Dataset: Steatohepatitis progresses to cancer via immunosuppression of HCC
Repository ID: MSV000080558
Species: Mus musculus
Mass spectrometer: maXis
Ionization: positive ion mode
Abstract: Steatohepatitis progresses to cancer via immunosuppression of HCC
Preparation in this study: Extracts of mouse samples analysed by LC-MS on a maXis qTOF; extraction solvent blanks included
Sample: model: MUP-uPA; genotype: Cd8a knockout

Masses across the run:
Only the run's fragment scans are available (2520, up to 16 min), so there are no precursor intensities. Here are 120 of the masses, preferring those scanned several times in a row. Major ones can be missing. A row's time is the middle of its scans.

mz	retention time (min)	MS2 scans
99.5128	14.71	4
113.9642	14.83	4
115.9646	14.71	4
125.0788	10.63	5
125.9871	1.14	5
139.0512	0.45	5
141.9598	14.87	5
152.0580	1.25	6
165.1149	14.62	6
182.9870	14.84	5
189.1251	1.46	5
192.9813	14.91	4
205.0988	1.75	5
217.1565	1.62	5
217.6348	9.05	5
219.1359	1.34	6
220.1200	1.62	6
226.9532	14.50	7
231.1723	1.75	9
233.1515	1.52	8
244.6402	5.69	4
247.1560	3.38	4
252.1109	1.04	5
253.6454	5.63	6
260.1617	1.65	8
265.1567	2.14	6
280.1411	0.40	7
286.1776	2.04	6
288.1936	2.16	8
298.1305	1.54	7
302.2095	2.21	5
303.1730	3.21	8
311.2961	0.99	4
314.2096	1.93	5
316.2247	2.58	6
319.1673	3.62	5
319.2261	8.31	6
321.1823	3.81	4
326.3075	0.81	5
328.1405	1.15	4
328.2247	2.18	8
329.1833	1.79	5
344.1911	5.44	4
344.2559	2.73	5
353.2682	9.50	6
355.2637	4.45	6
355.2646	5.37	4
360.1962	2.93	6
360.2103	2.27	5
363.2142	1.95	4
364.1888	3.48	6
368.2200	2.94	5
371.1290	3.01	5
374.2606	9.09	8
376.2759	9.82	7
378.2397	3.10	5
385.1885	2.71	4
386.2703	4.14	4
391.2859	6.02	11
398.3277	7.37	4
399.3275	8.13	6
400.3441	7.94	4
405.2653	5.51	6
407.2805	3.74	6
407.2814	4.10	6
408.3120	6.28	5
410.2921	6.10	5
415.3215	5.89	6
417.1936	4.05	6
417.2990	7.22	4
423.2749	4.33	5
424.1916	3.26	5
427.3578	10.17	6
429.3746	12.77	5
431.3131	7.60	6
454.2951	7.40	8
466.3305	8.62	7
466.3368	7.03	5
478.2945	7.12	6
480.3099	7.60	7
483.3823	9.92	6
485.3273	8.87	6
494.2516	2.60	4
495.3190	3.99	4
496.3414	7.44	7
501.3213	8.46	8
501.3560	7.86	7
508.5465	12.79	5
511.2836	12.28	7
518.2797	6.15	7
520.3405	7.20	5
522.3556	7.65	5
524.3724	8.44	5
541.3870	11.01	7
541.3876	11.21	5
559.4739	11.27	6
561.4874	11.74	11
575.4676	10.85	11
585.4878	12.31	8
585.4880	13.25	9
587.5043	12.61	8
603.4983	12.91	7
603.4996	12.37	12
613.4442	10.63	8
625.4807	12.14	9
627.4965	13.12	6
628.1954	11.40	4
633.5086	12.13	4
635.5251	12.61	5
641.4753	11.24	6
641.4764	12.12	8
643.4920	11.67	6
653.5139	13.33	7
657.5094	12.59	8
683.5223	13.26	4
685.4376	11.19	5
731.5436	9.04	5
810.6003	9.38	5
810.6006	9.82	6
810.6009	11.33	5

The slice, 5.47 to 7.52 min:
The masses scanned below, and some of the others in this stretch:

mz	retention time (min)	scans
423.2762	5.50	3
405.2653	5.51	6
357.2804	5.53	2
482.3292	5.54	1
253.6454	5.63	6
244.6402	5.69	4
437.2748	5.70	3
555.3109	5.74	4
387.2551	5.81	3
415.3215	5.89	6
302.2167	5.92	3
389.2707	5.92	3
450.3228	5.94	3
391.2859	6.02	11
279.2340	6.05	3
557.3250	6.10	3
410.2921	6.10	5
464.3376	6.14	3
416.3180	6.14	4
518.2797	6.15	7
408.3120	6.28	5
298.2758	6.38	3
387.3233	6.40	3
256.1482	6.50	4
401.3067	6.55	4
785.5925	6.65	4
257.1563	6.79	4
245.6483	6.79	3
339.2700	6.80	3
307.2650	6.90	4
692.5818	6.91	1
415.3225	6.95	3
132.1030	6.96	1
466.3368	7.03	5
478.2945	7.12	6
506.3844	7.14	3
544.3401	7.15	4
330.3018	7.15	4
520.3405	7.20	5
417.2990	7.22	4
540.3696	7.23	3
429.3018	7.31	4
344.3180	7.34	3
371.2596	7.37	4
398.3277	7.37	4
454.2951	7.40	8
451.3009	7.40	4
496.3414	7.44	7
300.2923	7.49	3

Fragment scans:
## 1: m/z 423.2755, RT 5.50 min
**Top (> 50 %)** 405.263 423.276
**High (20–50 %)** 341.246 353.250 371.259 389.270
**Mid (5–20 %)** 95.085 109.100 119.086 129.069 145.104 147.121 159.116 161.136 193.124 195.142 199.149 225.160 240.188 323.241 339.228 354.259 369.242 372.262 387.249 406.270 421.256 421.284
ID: Tentative composition C24H39O6+. Estimated probability 0.87.
Peak formulas, by exact mass: 95.085 = C7H11+ | 109.100 = C8H13+ | 119.086 = C9H11+ | 129.069 = C10H9+ | 145.104 = C11H13+ | 159.116 = C12H15+ | 193.124 = C12H17O2+ | 199.149 = C15H19+ | 341.246 = C23H33O2+ | 369.242 = C24H33O3+ (loss of 3 H2O) | 405.263 = C24H37O5+ (loss of H2O) | 423.276 = precursor

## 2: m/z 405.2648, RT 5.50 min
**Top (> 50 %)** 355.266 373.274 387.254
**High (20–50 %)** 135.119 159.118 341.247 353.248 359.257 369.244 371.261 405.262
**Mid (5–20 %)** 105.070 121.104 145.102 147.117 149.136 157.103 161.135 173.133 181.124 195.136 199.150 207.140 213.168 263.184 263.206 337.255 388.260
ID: The ion is C24H37O5+. Estimated probability 0.97. Likely class: Steroids and steroid derivatives.
Peak formulas, by exact mass: 105.070 = C8H9+ | 135.119 = C10H15+ | 145.102 = C11H13+ | 147.117 = C11H15+ | 157.103 = C12H13+ | 159.118 = C12H15+ | 161.135 = C12H17+ | 173.133 = C13H17+ | 181.124 = C11H17O2+ | 195.136 = C12H19O2+ | 199.150 = C15H19+ | 207.140 = C13H19O2+ (loss of C11H18O3) | 263.184 = C13H27O5+ (loss of C11H10) | 341.247 = C23H33O2+ (loss of CH2O2 + H2O) | 359.257 = C23H35O3+ (loss of CH2O2) | 369.244 = C24H33O3+ (loss of 2 H2O) | 387.254 = C24H35O4+ (loss of H2O) | 405.262 = precursor

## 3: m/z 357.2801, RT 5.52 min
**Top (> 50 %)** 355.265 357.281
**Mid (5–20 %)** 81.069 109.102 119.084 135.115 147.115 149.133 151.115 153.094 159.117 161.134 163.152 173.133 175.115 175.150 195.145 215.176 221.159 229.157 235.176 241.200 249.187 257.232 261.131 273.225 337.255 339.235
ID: Tentative composition C24H37O2+.

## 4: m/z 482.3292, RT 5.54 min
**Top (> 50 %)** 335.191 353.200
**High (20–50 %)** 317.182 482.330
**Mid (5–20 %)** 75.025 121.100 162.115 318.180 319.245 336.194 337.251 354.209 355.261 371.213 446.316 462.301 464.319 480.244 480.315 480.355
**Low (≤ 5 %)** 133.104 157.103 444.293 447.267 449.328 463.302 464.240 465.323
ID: [M+H]+ of C27H47NO4S; a weak lead is CSCCNC(=O)CCC(C)C1CCC2C3C(O)CC4CC(O)CCC4(C)C3CC(O)C12C or something close to it. Estimated probability 0.51. Likely class: Steroids and steroid derivatives. This scan alone may not settle the call.
Peak formulas, by exact mass: 75.025 = C3H7S+ | 121.100 = C9H13+ | 133.104 = C7H17S+ | 157.103 = C12H13+ | 162.115 = C7H16NO3+ | 317.182 = C16H29O4S+ (loss of C11H19N) | 337.251 = C24H33O+ | 354.209 = C19H32NO3S+ (loss of C8H16O) | 355.261 = C24H35O2+ | 446.316 = C27H44NO2S+ (loss of 2 H2O) | 464.319 = C27H46NO3S+ (loss of H2O) | 482.330 = precursor
Ranked candidates for C27H47NO4S [M+H]+: 0.33 CSCCNC(=O)CCC(C)C1CCC2C3C(O)CC4CC(O)CCC4(C)C3CC(O)C12C | 0.10 CSCCNC(=O)CCC(C)C1CCC2C3C(O)C(O)C4CC(O)CCC4(C)C3CCC12C | 0.57 not listed

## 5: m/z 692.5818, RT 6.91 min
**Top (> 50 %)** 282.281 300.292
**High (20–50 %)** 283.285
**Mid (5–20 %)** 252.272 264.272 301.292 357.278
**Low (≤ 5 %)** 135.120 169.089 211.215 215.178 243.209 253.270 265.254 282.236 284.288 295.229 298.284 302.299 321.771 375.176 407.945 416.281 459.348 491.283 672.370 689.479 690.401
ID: Formula candidates: C42H78NO6+, score 0.45.

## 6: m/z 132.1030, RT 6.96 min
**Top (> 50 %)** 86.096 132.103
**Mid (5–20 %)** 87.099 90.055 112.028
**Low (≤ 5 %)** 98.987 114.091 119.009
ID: Likely formula C6H13NO2 ([M+H]+, ion C6H14NO2+). Estimated probability 0.99. Likely class: Carboxylic acids and derivatives.
Peak formulas, by exact mass: 86.096 = C5H12N+ (loss of CH2O2) | 90.055 = C3H8NO2+ (loss of C3H6) | 114.091 = C6H12NO+ (loss of H2O) | 132.103 = precursor
Ranked candidates for C6H13NO2 [M+H]+: 0.07 2-(propylamino)propanoic acid, CCCNC(C)C(=O)O | 0.07 Leucine, CC(C)CC(N)C(=O)O | 0.86 not listed

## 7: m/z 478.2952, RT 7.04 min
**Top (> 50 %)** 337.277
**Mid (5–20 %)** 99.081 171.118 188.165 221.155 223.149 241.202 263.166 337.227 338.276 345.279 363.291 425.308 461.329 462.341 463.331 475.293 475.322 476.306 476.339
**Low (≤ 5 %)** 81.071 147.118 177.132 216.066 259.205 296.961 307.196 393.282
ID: LPE 18:2, C23H44NO7P, [M+H]+; lysophosphatidylethanolamine by its class-specific fragments.
Peak formulas, by exact mass: 81.071 = C6H9+ | 99.081 = C6H11O+ | 147.118 = C11H15+ | 171.118 = C13H15+ | 188.165 = C10H22NO2+ | 221.155 = C14H21O2+ | 259.205 = C18H27O+ | 337.277 = C21H37O3+ (loss of C2H8NO4P)

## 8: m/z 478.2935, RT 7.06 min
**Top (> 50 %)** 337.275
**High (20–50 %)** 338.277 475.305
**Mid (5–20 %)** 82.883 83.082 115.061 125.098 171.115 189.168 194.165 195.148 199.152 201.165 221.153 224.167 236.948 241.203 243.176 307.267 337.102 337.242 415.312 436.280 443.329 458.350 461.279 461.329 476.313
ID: LPE 18:2, C23H44NO7P, [M+H]+; lysophosphatidylethanolamine by its class-specific fragments. The chain is known only by its carbons and double bonds.
Peak formulas, by exact mass: 125.098 = C8H13O+ | 201.165 = C15H21+ | 221.153 = C14H21O2+ | 224.167 = C13H22NO2+ | 243.176 = C17H23O+ | 307.267 = C20H35O2+ (loss of C3H10NO5P) | 337.242 = C20H33O4+ | 337.275 = C21H37O3+ (loss of C2H8NO4P) | 436.280 = C21H43NO6P+ (loss of C2H2O)

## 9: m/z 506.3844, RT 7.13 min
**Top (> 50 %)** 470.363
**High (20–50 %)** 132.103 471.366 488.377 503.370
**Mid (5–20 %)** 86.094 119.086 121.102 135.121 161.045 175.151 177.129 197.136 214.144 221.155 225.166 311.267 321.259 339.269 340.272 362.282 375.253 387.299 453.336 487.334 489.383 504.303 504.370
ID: The ion is C30H52NO5+. Estimated probability 0.97. Likely class: Steroids and steroid derivatives.
Peak formulas, by exact mass: 119.086 = C9H11+ | 121.102 = C9H13+ | 132.103 = C6H14NO2+ | 161.045 = C6H9O5+ | 175.151 = C13H19+ | 177.129 = C12H17O+ | 214.144 = C11H20NO3+ | 221.155 = C14H21O2+ | 225.166 = C17H21+ | 375.253 = C23H35O4+ (loss of C7H17NO) | 453.336 = C30H45O3+ (loss of 2 H2O + NH3) | 470.363 = C30H48NO3+ (loss of 2 H2O) | 488.377 = C30H50NO4+ (loss of H2O)
Ranked candidates for C30H51NO5 [M+H]+: 0.12 leucinodeoxycholic acid, CC(C)CC(NC(=O)CCC(C)C1CCC2C3CCC4CC(O)CCC4(C)C3CC(O)C12C)C(=O)O | 0.09 COC(=O)C(NC(=O)CCC(C)C1CCC2C3C(O)CC4CC(O)CCC4(C)C3CCC12C)C(C)C | 0.05 CC(C)CC(NC(=O)CCC(C)C1CCC2C3CC(O)C4CC(O)CCC4(C)C3CCC12C)C(=O)O (in silico) | 0.04 CC(C)C(CC(=O)O)NC(=O)CCC(C)C1CCC2C3C(O)CC4CC(O)CCC4(C)C3CCC12C | 0.70 not listed

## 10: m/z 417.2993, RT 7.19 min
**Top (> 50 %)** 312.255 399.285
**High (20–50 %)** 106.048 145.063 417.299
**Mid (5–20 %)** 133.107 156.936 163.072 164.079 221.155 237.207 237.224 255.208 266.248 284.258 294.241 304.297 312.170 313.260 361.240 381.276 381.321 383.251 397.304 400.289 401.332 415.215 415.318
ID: Likely formula C21H40N2O6 ([M+H]+, ion C21H41N2O6+). Estimated probability 0.94. Likely class: Carboxylic acids and derivatives.
Peak formulas, by exact mass: 145.063 = C5H9N2O3+ | 163.072 = C5H11N2O4+ | 221.155 = C14H21O2+ | 237.224 = C16H29O+ (loss of C5H12N2O5) | 255.208 = C14H27N2O2+ (loss of C7H14O4) | 266.248 = C17H32NO+ (loss of C4H9NO5) | 284.258 = C17H34NO2+ (loss of C4H7NO4) | 294.241 = C18H32NO2+ (loss of C3H9NO4) | 312.255 = C18H34NO3+ (loss of C3H7NO3) | 381.276 = C21H37N2O4+ (loss of 2 H2O) | 383.251 = C20H35N2O5+ | 399.285 = C21H39N2O5+ (loss of H2O) | 417.299 = precursor
Ranked candidates for C21H40N2O6 [M+H]+: 0.20 CCCCCCCCCCCCCC(O)CC(=O)NCC(=O)NC(CO)C(=O)O (in silico) | 0.04 CC(C)CCCCCCCCCCC(O)CC(=O)NCC(=O)NC(CO)C(=O)O (in silico) | 0.76 not listed

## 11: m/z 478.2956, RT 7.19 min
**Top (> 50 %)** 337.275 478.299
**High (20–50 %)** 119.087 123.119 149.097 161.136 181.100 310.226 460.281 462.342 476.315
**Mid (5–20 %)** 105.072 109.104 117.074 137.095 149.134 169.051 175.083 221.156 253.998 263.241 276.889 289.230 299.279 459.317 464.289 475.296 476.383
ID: LPE 18:2, C23H44NO7P, [M+H]+; lysophosphatidylethanolamine by its class-specific fragments. Double-bond position and branching are not determined.
Peak formulas, by exact mass: 105.072 = C8H9+ | 119.087 = C9H11+ | 123.119 = C9H15+ | 137.095 = C9H13O+ | 149.097 = C10H13O+ | 149.134 = C11H17+ | 169.051 = C8H9O4+ | 181.100 = C7H18O3P+ | 221.156 = C14H21O2+ | 263.241 = C18H31O+ | 337.275 = C21H37O3+ (loss of C2H8NO4P) | 460.281 = C23H43NO6P+ (loss of H2O) | 478.299 = precursor

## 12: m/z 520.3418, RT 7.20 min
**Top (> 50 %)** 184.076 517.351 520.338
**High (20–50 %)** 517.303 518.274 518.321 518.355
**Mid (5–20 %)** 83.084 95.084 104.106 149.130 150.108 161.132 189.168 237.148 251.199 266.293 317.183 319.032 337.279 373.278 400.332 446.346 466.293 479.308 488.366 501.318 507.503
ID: Lipid: LPC 18:2 (C26H50NO7P, [M+H]+).
Peak formulas, by exact mass: 95.084 = C7H11+ | 104.106 = C5H14NO+ | 161.132 = C12H17+ | 237.148 = C14H21O3+ | 251.199 = C16H27O2+ | 373.278 = C24H37O3+ | 466.293 = C22H45NO7P+ (loss of C4H6) | 520.338 = precursor

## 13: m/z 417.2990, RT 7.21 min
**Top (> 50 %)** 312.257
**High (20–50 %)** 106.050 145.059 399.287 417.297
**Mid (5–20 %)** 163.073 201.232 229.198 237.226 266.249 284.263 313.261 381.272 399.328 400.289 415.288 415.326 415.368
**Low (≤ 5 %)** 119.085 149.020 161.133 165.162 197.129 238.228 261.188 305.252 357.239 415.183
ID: Likely formula C21H40N2O6 ([M+H]+, ion C21H41N2O6+). Estimated probability 0.94. Likely class: Carboxylic acids and derivatives.
Peak formulas, by exact mass: 106.050 = C3H8NO3+ | 119.085 = C9H11+ | 149.020 = C3H5N2O5+ | 163.073 = C5H11N2O4+ | 197.129 = C10H17N2O2+ | 201.232 = C12H29N2+ | 229.198 = C17H25+ | 266.249 = C17H32NO+ (loss of C4H9NO5) | 305.252 = C20H33O2+ | 312.257 = C18H34NO3+ (loss of C3H7NO3) | 381.272 = C21H37N2O4+ (loss of 2 H2O) | 399.287 = C21H39N2O5+ (loss of H2O) | 417.297 = precursor
Ranked candidates for C21H40N2O6 [M+H]+: 0.20 CCCCCCCCCCCCCC(O)CC(=O)NCC(=O)NC(CO)C(=O)O (in silico) | 0.04 CC(C)CCCCCCCCCCC(O)CC(=O)NCC(=O)NC(CO)C(=O)O (in silico) | 0.76 not listed

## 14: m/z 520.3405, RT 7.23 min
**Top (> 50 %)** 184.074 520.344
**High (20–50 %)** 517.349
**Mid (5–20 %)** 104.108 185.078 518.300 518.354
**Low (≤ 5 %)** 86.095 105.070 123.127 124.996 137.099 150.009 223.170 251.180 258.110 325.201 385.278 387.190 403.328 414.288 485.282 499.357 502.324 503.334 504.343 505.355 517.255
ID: Lipid: LPC 18:2 (C26H50NO7P, [M+H]+). Double-bond position and branching are not determined.
Peak formulas, by exact mass: 86.095 = C5H12N+ | 104.108 = C5H14NO+ | 105.070 = C8H9+ | 137.099 = C9H13O+ | 223.170 = C14H23O2+ | 258.110 = C8H21NO6P+ | 385.278 = C25H37O3+ | 520.344 = precursor

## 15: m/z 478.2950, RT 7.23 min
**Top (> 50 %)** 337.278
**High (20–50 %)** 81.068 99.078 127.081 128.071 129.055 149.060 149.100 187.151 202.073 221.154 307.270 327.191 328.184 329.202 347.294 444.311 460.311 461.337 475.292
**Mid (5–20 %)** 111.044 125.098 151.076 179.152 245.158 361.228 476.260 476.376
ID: Lipid: LPE 18:2 (C23H44NO7P, [M+H]+).
Peak formulas, by exact mass: 111.044 = C6H7O2+ | 125.098 = C8H13O+ | 128.071 = C6H10NO2+ | 129.055 = C6H9O3+ | 149.060 = C9H9O2+ | 151.076 = C9H11O2+ | 187.151 = C14H19+ | 221.154 = C14H21O2+ | 327.191 = C14H32O6P+ (loss of C9H13NO) | 337.278 = C21H37O3+ (loss of C2H8NO4P)

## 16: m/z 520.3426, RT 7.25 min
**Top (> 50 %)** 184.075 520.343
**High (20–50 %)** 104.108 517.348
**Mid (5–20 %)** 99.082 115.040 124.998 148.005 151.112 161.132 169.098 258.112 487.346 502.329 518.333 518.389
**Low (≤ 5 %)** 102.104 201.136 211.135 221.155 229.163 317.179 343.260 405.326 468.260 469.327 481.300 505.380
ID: [M+H]+ of LPC 18:2, C26H50NO7P (rule-based lipid annotation).
Peak formulas, by exact mass: 99.082 = C6H11O+ | 104.108 = C5H14NO+ | 115.040 = C5H7O3+ | 124.998 = C2H6O4P+ | 151.112 = C10H15O+ | 161.132 = C12H17+ | 169.098 = C6H18O3P+ | 211.135 = C12H19O3+ | 221.155 = C14H21O2+ | 502.329 = C26H49NO6P+ (loss of H2O) | 520.343 = precursor

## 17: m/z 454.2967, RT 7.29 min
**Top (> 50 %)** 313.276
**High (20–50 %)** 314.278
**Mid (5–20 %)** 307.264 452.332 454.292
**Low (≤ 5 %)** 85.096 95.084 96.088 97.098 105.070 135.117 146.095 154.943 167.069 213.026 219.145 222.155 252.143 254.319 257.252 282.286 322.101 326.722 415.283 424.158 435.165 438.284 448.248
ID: Level 3: LPE 16:0 | C21H44NO7P | [M+H]+.
Peak formulas, by exact mass: 307.264 = C20H35O2+ | 313.276 = C19H37O3+ (loss of C2H8NO4P) | 454.292 = precursor

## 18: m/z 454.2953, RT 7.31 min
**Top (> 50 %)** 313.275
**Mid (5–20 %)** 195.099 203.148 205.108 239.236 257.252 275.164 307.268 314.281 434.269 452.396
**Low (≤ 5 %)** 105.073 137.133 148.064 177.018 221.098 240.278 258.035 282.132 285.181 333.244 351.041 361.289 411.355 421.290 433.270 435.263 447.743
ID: Level 3: LPE 16:0 | C21H44NO7P | [M+H]+.
Peak formulas, by exact mass: 137.133 = C10H17+ | 239.236 = C16H31O+ | 285.181 = C12H30O5P+ (loss of C9H15NO2) | 307.268 = C20H35O2+ | 313.275 = C19H37O3+ (loss of C2H8NO4P) | 361.289 = C20H42O3P+ (loss of CH3NO4)

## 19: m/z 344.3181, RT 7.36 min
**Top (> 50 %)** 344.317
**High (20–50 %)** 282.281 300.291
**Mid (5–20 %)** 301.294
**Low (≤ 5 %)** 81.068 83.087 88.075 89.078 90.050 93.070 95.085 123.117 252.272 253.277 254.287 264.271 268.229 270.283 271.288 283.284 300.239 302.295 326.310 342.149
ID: Likely formula C20H41NO3 ([M+H]+, ion C20H42NO3+). Estimated probability 0.73.
Peak formulas, by exact mass: 88.075 = C4H10NO+ | 95.085 = C7H11+ | 254.287 = C17H36N+ (loss of C3H6O3) | 264.271 = C18H34N+ | 270.283 = C17H36NO+ (loss of C3H6O2) | 282.281 = C18H36NO+ (loss of C2H6O2) | 300.291 = C18H38NO2+ (loss of C2H4O) | 326.310 = C20H40NO2+ (loss of H2O) | 344.317 = precursor
Ranked candidates for C20H41NO3 [M+H]+: 0.10 4-(hydroxymethyl)-2-methyl-6-tetradecyl-1,3-oxazinan-5-ol, CCCCCCCCCCCCCCC1OC(C)NC(CO)C1O | 0.90 not listed

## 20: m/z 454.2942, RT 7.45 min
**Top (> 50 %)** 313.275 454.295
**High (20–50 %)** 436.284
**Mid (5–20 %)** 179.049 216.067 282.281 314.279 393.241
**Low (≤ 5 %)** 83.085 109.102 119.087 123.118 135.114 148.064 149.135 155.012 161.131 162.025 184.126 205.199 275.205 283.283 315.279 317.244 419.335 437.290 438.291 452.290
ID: LPE 16:0, C21H44NO7P, [M+H]+; lysophosphatidylethanolamine by its class-specific fragments. The spectrum gives chain length, not branching or attachment site.
Peak formulas, by exact mass: 282.281 = C18H36NO+ (loss of C3H9O6P) | 313.275 = C19H37O3+ (loss of C2H8NO4P) | 393.241 = C19H38O6P+ (loss of C2H7NO) | 436.284 = C21H43NO6P+ (loss of H2O) | 454.295 = precursor

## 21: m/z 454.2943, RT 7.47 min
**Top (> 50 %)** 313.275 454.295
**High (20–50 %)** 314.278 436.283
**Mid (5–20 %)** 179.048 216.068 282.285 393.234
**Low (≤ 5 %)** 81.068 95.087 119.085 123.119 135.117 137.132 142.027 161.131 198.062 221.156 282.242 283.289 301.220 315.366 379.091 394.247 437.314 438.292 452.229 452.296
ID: LPE 16:0, C21H44NO7P, [M+H]+; lysophosphatidylethanolamine by its class-specific fragments.
Peak formulas, by exact mass: 313.275 = C19H37O3+ (loss of C2H8NO4P) | 436.283 = C21H43NO6P+ (loss of H2O) | 454.295 = precursor

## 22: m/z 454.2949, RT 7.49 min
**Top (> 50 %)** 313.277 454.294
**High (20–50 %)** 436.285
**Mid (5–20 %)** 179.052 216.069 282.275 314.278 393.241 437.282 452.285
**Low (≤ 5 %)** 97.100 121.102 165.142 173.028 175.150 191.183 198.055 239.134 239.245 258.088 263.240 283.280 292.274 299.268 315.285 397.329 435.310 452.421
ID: lysophosphatidylethanolamine; LPE 16:0; C21H44NO7P; [M+H]+.
Peak formulas, by exact mass: 175.150 = C13H19+ | 313.277 = C19H37O3+ (loss of C2H8NO4P) | 393.241 = C19H38O6P+ (loss of C2H7NO) | 436.285 = C21H43NO6P+ (loss of H2O) | 454.294 = precursor

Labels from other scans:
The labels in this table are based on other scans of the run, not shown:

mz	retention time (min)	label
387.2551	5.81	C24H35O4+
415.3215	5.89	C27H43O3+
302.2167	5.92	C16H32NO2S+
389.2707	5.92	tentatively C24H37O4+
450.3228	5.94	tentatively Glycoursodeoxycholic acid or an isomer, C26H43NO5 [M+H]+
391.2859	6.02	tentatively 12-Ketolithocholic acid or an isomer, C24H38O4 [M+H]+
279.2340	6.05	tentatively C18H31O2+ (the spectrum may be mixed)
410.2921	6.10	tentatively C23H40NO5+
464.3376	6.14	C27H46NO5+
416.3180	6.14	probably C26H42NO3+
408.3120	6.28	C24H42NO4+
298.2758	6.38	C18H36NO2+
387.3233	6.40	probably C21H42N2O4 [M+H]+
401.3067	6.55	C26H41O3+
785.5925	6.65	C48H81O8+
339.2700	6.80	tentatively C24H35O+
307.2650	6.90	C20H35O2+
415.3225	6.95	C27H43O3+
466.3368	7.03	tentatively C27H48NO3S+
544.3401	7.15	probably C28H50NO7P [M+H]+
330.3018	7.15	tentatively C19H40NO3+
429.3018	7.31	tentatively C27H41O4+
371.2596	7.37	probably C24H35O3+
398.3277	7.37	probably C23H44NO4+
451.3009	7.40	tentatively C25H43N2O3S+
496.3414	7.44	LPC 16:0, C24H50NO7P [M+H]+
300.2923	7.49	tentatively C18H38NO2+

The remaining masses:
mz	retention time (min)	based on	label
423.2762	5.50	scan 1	tentatively C24H39O6+
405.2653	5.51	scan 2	C24H37O5+
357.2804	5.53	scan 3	tentatively C24H37O2+
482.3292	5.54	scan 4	tentatively CSCCNC(=O)CCC(C)C1CCC2C3C(O)CC4CC(O)CCC4(C)C3CC(O)C12C or an isomer, C27H47NO4S [M+H]+
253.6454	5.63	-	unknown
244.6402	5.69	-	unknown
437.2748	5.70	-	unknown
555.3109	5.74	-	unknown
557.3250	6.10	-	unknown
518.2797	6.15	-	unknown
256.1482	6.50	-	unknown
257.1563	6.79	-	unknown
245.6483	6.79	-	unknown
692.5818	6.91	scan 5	unknown
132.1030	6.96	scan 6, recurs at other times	probably C6H13NO2 [M+H]+ (perhaps background, or a peak's tail)
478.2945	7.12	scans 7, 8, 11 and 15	LPE 18:2, C23H44NO7P [M+H]+
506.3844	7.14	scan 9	C30H52NO5+
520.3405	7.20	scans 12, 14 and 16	LPC 18:2, C26H50NO7P [M+H]+
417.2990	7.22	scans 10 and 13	probably C21H40N2O6 [M+H]+
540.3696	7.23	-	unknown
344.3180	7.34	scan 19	probably C20H41NO3 [M+H]+
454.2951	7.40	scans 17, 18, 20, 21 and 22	LPE 16:0, C21H44NO7P [M+H]+